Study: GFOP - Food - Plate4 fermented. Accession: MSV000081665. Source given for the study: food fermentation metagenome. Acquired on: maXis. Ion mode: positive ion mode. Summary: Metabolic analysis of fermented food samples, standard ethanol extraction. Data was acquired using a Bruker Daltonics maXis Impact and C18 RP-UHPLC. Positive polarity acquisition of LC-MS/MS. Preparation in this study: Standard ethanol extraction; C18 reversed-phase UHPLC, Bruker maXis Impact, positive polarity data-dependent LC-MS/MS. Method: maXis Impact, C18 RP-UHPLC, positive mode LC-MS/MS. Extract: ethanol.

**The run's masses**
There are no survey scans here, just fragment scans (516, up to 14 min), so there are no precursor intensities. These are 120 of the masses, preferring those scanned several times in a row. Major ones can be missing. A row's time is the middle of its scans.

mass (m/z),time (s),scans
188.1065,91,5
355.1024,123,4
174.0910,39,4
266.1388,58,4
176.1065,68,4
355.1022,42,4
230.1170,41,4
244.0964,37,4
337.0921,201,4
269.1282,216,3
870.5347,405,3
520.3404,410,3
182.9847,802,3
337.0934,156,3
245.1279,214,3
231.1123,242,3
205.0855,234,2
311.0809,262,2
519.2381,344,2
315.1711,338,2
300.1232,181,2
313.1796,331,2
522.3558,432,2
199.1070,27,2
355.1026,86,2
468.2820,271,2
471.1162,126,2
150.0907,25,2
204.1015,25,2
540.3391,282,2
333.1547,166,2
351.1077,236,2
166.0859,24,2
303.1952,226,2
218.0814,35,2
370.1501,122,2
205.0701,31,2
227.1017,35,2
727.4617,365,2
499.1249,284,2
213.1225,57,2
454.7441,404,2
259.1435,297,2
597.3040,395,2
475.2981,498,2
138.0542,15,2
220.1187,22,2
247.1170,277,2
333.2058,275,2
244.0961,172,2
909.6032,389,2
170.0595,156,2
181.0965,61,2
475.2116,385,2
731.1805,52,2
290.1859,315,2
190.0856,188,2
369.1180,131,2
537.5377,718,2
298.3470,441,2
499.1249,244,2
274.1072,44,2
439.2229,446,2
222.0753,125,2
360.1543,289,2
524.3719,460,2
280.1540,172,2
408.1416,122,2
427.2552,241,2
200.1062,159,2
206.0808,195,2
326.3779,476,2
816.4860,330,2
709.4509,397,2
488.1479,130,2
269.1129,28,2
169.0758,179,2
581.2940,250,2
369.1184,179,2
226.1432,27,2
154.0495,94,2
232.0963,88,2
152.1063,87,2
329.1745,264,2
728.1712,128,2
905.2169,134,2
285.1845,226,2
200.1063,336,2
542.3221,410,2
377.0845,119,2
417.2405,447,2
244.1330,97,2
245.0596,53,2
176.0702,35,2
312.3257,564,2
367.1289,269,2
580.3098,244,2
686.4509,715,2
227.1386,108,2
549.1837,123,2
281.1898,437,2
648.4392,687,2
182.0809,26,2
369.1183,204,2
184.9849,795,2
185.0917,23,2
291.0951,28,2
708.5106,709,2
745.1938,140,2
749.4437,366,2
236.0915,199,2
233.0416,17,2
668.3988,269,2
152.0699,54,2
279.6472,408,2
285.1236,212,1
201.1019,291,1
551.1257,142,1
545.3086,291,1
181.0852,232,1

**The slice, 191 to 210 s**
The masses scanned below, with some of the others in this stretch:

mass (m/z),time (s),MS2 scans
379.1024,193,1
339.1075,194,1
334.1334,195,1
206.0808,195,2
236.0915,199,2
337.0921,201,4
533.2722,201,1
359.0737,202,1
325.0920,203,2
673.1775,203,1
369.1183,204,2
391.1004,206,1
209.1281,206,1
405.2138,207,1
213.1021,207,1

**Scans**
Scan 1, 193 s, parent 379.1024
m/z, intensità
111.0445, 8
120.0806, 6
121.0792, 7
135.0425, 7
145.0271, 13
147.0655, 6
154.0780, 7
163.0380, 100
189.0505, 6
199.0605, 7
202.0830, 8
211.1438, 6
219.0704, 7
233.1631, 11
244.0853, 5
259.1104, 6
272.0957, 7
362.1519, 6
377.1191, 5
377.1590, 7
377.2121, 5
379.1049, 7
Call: Fragments with one fitting formula: 120.0806 C8H10N+, 111.0445 C6H7O2+. No confident formula. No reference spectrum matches.

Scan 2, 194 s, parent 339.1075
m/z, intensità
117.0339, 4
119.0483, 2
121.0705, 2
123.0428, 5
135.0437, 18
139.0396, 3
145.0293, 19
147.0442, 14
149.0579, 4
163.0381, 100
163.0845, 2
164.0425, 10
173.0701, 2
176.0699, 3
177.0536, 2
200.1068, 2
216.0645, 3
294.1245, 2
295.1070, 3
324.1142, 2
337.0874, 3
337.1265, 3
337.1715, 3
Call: Ion C16H19O8+, likely [M+H]+ of C16H18O8; structure open. (p = 0.72).
Peak formulas, by exact mass:
- m/z 117.0339 C8H5O+
- m/z 123.0428 C7H7O2+
- m/z 135.0437 C8H7O2+
- m/z 147.0442 C9H7O2+
- m/z 163.0381 C9H7O3+
Possible structures for C16H18O8 [M+H]+ (probability):
- O=C(C=Cc1ccc(O)c(O)c1)OC1CC(O)CC(O)(C(=O)O)C1 (13%)
- O=C(C=Cc1ccc(O)c(O)c1)OC1C(C(=O)O)CCC(O)C1O (8%)
- O=C(C=Cc1ccc(O)c(O)c1)OC1CC(C(=O)O)C(O)CC1O (8%)
- 1-Caffeoyl-4-deoxyquinic acid, O=C(C=Cc1ccc(O)c(O)c1)OC1(C(=O)O)CC(O)CC(O)C1 (7%)
- O=C(C=Cc1ccc(O)c(O)c1)OC1CC(O)(C(=O)O)CCC1O (6%)
- other (58%)

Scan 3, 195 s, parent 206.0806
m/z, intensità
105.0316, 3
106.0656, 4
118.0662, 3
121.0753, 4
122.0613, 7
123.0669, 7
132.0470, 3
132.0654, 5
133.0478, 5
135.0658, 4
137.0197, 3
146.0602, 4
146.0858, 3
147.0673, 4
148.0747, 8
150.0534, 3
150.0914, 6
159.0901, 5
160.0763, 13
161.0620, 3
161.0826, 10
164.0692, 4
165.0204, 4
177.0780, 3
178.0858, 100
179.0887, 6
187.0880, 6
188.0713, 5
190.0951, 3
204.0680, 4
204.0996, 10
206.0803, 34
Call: Composition C11H12NO3+; not identified further. (p = 0.99).
Peak formulas, by exact mass:
- m/z 146.0602 C9H8NO+ loss of C2H4O2
- m/z 148.0747 C9H10NO+ loss of C2H2O2
- m/z 150.0914 C9H12NO+ loss of C2O2
- m/z 160.0763 C10H10NO+ loss of CH2O2
- m/z 161.0826 C10H11NO+•
- m/z 178.0858 C10H12NO2+ loss of CO
- m/z 188.0713 C11H10NO2+ loss of H2O
- m/z 206.0803 precursor

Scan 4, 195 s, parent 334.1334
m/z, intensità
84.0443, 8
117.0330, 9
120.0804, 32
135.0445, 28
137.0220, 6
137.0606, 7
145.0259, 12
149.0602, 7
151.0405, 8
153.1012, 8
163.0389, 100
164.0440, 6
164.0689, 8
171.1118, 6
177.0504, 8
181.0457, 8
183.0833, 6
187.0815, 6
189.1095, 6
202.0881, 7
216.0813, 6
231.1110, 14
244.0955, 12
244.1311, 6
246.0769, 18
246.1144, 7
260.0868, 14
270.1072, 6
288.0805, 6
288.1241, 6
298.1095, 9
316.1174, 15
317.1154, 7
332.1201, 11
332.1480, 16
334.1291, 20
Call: Fragments with one fitting formula: 120.0804 C8H10N+, 84.0443 C4H6NO+. Possible markers: 120.0804 (phenylalanine immonium). Tentative formulas, best first: C17H21ClN3O2+ 0.12. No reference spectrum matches.

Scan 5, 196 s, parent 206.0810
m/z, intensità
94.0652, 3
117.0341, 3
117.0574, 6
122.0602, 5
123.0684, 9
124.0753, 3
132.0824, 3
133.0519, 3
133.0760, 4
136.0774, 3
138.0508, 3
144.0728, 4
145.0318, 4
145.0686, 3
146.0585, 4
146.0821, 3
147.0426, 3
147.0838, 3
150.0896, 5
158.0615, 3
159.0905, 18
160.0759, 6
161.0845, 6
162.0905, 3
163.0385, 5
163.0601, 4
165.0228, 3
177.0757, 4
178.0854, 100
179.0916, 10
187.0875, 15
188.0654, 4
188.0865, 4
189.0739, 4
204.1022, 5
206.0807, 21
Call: Tentative composition C11H12NO3+. The call may need more than this one scan. (p = 0.83).
Peak formulas, by exact mass:
- m/z 122.0602 C7H8NO+ loss of C4H4O2
- m/z 150.0896 C9H12NO+ loss of C2O2
- m/z 160.0759 C10H10NO+ loss of CH2O2
- m/z 163.0385 C9H7O3+ loss of C2H5N
- m/z 178.0854 C10H12NO2+ loss of CO
- m/z 206.0807 precursor

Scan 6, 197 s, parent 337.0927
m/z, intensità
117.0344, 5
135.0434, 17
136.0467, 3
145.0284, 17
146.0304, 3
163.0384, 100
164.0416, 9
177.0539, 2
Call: Ion C16H17O8+, likely [M+H]+ of C16H16O8; structure open. (p = 0.81). Likely class: Cinnamic acids and derivatives.
Peak formulas, by exact mass:
- m/z 135.0434 C8H7O2+
- m/z 145.0284 C9H5O2+
- m/z 163.0384 C9H7O3+
Possible structures for C16H16O8 [M+H]+ (probability):
- Dactylifric acid, O=C(C=Cc1ccc(O)c(O)c1)OC1C=C(C(=O)O)CC(O)C1O (14%)
- 3-Caffeoylquinic acid lactone, O=C(C=Cc1ccc(O)c(O)c1)OC1CC2(O)CC(OC2=O)C1O (9%)
- 4-o-caffeoylshikimic acid, O=C(C=Cc1ccc(O)c(O)c1)OC1C(O)C=C(C(=O)O)CC1O (7%)
- O=C(C=Cc1ccc(O)c(O)c1)OC12CC(O)C(O)C(C1)OC2=O (5%)
- other (65%)

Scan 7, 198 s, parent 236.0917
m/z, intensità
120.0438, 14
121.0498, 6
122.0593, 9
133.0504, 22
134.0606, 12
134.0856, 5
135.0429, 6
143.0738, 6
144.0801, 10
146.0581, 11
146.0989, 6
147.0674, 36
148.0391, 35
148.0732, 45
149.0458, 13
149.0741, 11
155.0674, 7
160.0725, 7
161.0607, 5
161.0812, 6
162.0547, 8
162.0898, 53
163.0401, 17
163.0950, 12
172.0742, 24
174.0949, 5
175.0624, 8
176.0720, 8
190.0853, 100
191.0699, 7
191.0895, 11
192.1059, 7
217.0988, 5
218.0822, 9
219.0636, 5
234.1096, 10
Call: Ion C12H14NO4+, likely [M+H]+ of C12H13NO4; structure open. (p = 0.94).
Peak formulas, by exact mass:
- m/z 120.0438 C7H6NO+
- m/z 122.0593 C7H8NO+
- m/z 134.0606 C8H8NO+
- m/z 135.0429 C8H7O2+
- m/z 144.0801 C10H10N+ loss of C2H4O4
- m/z 147.0674 C9H9NO+•
- m/z 148.0391 C8H6NO2+ loss of C4H8O2
- m/z 149.0458 C8H7NO2+•
- m/z 162.0547 C9H8NO2+ loss of C3H6O2
- m/z 162.0898 C10H12NO+ loss of C2H2O3
- m/z 172.0742 C11H10NO+ loss of CH2O2 + H2O
- m/z 190.0853 C11H12NO2+ loss of CH2O2
- m/z 191.0699 C11H11O3+ loss of CH3NO
- m/z 219.0636 C12H11O4+ loss of NH3

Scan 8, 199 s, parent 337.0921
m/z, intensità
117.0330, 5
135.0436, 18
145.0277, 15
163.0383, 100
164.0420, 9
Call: Ion C16H17O8+, likely [M+H]+ of C16H16O8; structure open. (p = 0.81). Likely class: Cinnamic acids and derivatives.
Peak formulas, by exact mass:
- m/z 117.0330 C8H5O+
- m/z 135.0436 C8H7O2+
- m/z 145.0277 C9H5O2+
- m/z 163.0383 C9H7O3+
Possible structures for C16H16O8 [M+H]+ (probability):
- Dactylifric acid, O=C(C=Cc1ccc(O)c(O)c1)OC1C=C(C(=O)O)CC(O)C1O (14%)
- 3-Caffeoylquinic acid lactone, O=C(C=Cc1ccc(O)c(O)c1)OC1CC2(O)CC(OC2=O)C1O (9%)
- 4-o-caffeoylshikimic acid, O=C(C=Cc1ccc(O)c(O)c1)OC1C(O)C=C(C(=O)O)CC1O (7%)
- O=C(C=Cc1ccc(O)c(O)c1)OC12CC(O)C(O)C(C1)OC2=O (5%)
- other (65%)

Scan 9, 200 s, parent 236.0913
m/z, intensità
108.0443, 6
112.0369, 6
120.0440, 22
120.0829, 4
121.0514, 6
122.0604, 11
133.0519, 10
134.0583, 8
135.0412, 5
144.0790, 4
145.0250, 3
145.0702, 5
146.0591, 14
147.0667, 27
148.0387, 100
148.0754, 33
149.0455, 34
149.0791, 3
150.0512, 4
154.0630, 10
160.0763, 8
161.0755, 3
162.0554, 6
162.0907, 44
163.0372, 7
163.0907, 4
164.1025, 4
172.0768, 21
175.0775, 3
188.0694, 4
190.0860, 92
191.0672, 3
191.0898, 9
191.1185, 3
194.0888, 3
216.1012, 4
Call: Ion C12H14NO4+, likely [M+H]+ of C12H13NO4; structure open. (p = 0.97).
Peak formulas, by exact mass:
- m/z 108.0443 C6H6NO+
- m/z 120.0440 C7H6NO+
- m/z 122.0604 C7H8NO+
- m/z 134.0583 C8H8NO+
- m/z 144.0790 C10H10N+ loss of C2H4O4
- m/z 146.0591 C9H8NO+ loss of C3H6O3
- m/z 147.0667 C9H9NO+•
- m/z 148.0387 C8H6NO2+ loss of C4H8O2
- m/z 148.0754 C9H10NO+ loss of C3H4O3
- m/z 149.0455 C8H7NO2+•
- m/z 160.0763 C10H10NO+ loss of C2H4O3
- m/z 162.0554 C9H8NO2+ loss of C3H6O2
- m/z 162.0907 C10H12NO+ loss of C2H2O3
- m/z 163.0372 C9H7O3+ loss of C3H7NO
- m/z 190.0860 C11H12NO2+ loss of CH2O2

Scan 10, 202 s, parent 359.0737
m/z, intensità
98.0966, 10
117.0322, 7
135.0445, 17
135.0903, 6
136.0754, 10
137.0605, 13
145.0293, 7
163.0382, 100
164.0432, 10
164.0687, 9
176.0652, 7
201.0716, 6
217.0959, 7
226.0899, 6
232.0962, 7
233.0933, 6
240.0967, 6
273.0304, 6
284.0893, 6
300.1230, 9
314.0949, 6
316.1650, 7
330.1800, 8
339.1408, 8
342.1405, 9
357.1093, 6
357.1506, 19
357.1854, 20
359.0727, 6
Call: Comes out with scan 6, and the two masses fit one molecule, C16H16O8, as [M+H]+ there and [M+Na]+ here. [M+Na]+ of C16H16O8; a weak lead is Dattelic acid, O=C(C=Cc1ccc(O)c(O)c1)OC1CC(C(=O)O)=CC(O)C1O or something close to it. (p = 0.56). Likely class: Cinnamic acids and derivatives.
Peak formulas, by exact mass:
- m/z 117.0322 C8H5O+
- m/z 135.0445 C8H7O2+
- m/z 163.0382 C9H7O3+
- m/z 359.0727 precursor
Possible structures for C16H16O8 [M+Na]+ (probability):
- Dattelic acid, O=C(C=Cc1ccc(O)c(O)c1)OC1CC(C(=O)O)=CC(O)C1O (36%)
- 3-Caffeoylquinic acid lactone, O=C(C=Cc1ccc(O)c(O)c1)OC1CC2(O)CC(OC2=O)C1O (5%)
- O=C(C=Cc1ccc(O)c(O)c1)OC1C(O)CC2CC1(O)C(=O)O2 (4%)
- other (55%)

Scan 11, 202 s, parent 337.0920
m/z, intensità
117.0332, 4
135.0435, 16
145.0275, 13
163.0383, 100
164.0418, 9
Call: Appears at about the same time as scan 10, and together they fit one molecule, C16H16O8, as [M+Na]+ there and [M+H]+ here. That would make the ion C16H17O8+.
Peak formulas, by exact mass:
- m/z 117.0332 C8H5O+
- m/z 135.0435 C8H7O2+
- m/z 145.0275 C9H5O2+
- m/z 163.0383 C9H7O3+

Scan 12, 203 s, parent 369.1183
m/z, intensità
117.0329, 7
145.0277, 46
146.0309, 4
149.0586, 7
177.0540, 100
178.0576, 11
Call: [M+H]+ of C17H20O9: 3-O-Feruloylquinic acid, COc1cc(C=CC(=O)OC2CC(O)(C(=O)O)CC(O)C2O)ccc1O, or an isomer much like it. (p = 0.96). Likely class: Organooxygen compounds.
Peak formulas, by exact mass:
- m/z 117.0329 C8H5O+
- m/z 145.0277 C9H5O2+
- m/z 149.0586 C9H9O2+
- m/z 177.0540 C10H9O3+
Possible structures for C17H20O9 [M+H]+ (probability):
- 3-O-Feruloylquinic acid, COc1cc(C=CC(=O)OC2CC(O)(C(=O)O)CC(O)C2O)ccc1O (34%)
- COc1ccc(C=CC(=O)OC2CC(O)(C(=O)O)CC(O)C2O)cc1O (8%)
- 4-Feruloylquinic acid, COc1cc(C=CC(=O)OC2C(O)CC(O)(C(=O)O)CC2O)ccc1O (4%)
- other (54%)

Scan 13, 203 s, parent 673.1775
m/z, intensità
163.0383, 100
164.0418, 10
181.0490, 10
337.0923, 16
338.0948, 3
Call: Elutes with scan 10, and the two masses fit one molecule, C16H16O8, as [M+Na]+ there and [2M+H]+ here. That would make the ion C32H33O16+.
Peak formulas, by exact mass:
- m/z 163.0383 C9H7O3+
- m/z 181.0490 C9H9O4+
- m/z 337.0923 C16H17O8+

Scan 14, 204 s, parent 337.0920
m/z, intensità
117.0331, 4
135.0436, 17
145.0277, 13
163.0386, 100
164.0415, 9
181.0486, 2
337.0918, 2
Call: Comes out with scan 10, and together they fit one molecule, C16H16O8, as [M+Na]+ there and [M+H]+ here. The ion is then C16H17O8+.
Peak formulas, by exact mass:
- m/z 117.0331 C8H5O+
- m/z 135.0436 C8H7O2+
- m/z 145.0277 C9H5O2+
- m/z 163.0386 C9H7O3+
- m/z 337.0918 precursor

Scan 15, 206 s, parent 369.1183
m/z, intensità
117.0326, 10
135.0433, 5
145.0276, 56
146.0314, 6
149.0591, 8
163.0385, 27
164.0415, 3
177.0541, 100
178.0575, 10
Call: [M+H]+ of C17H20O9: 3-O-Feruloylquinic acid, COc1cc(C=CC(=O)OC2CC(O)(C(=O)O)CC(O)C2O)ccc1O, or an isomer much like it. (p = 0.97). Likely class: Organooxygen compounds.
Peak formulas, by exact mass:
- m/z 117.0326 C8H5O+
- m/z 135.0433 C8H7O2+
- m/z 145.0276 C9H5O2+
- m/z 149.0591 C9H9O2+
- m/z 163.0385 C9H7O3+
- m/z 177.0541 C10H9O3+
Possible structures for C17H20O9 [M+H]+ (probability):
- 3-O-Feruloylquinic acid, COc1cc(C=CC(=O)OC2CC(O)(C(=O)O)CC(O)C2O)ccc1O (35%)
- COc1ccc(C=CC(=O)OC2CC(O)(C(=O)O)CC(O)C2O)cc1O (8%)
- 4-Feruloylquinic acid, COc1cc(C=CC(=O)OC2C(O)CC(O)(C(=O)O)CC2O)ccc1O (4%)
- other (53%)

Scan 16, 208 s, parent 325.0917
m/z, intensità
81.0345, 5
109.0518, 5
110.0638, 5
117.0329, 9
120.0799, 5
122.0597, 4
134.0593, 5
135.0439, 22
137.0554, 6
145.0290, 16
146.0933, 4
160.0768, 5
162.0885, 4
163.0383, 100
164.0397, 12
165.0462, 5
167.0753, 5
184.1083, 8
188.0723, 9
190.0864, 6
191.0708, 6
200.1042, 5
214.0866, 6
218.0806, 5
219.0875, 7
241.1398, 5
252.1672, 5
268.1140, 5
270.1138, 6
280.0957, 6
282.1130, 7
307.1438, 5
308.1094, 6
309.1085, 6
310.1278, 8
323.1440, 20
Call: Tentative composition C15H17O8+. (p = 0.83).
Peak formulas, by exact mass:
- m/z 117.0329 C8H5O+
- m/z 135.0439 C8H7O2+
- m/z 145.0290 C9H5O2+
- m/z 163.0383 C9H7O3+
- m/z 191.0708 C11H11O3+

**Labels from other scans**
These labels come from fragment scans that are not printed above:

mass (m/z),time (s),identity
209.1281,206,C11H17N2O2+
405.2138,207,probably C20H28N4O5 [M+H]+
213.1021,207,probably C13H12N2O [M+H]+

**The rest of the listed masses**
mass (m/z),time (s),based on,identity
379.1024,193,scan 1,unassigned
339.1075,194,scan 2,probably C16H18O8 [M+H]+
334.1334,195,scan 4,unassigned
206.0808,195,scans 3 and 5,C11H12NO3+
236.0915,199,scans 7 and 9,probably C12H13NO4 [M+H]+
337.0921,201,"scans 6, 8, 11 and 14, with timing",probably [M+H]+ of the molecule that gives 359.0737 (tentatively Dattelic acid or an isomer)
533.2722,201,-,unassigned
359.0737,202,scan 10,"tentatively Dattelic acid or an isomer, C16H16O8 [M+Na]+"
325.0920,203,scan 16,tentatively C15H17O8+
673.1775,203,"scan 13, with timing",probably [2M+H]+ of the molecule that gives 359.0737 (tentatively Dattelic acid or an isomer)
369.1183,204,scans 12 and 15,"3-O-Feruloylquinic acid or an isomer, C17H20O9 [M+H]+"
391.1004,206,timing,probably [M+Na]+ of the molecule that gives 369.1183 (3-O-Feruloylquinic acid or an isomer)

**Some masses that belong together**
- At 202 s, 3 masses probably come from one molecule, tentatively Dattelic acid or an isomer (C16H16O8): 359.0737 [M+Na]+, 337.0921 [M+H]+ and 673.1775 [2M+H]+.
- At 204 s, 2 masses probably come from one molecule, 3-O-Feruloylquinic acid or an isomer (C17H20O9): 369.1183 [M+H]+ and 391.1004 [M+Na]+.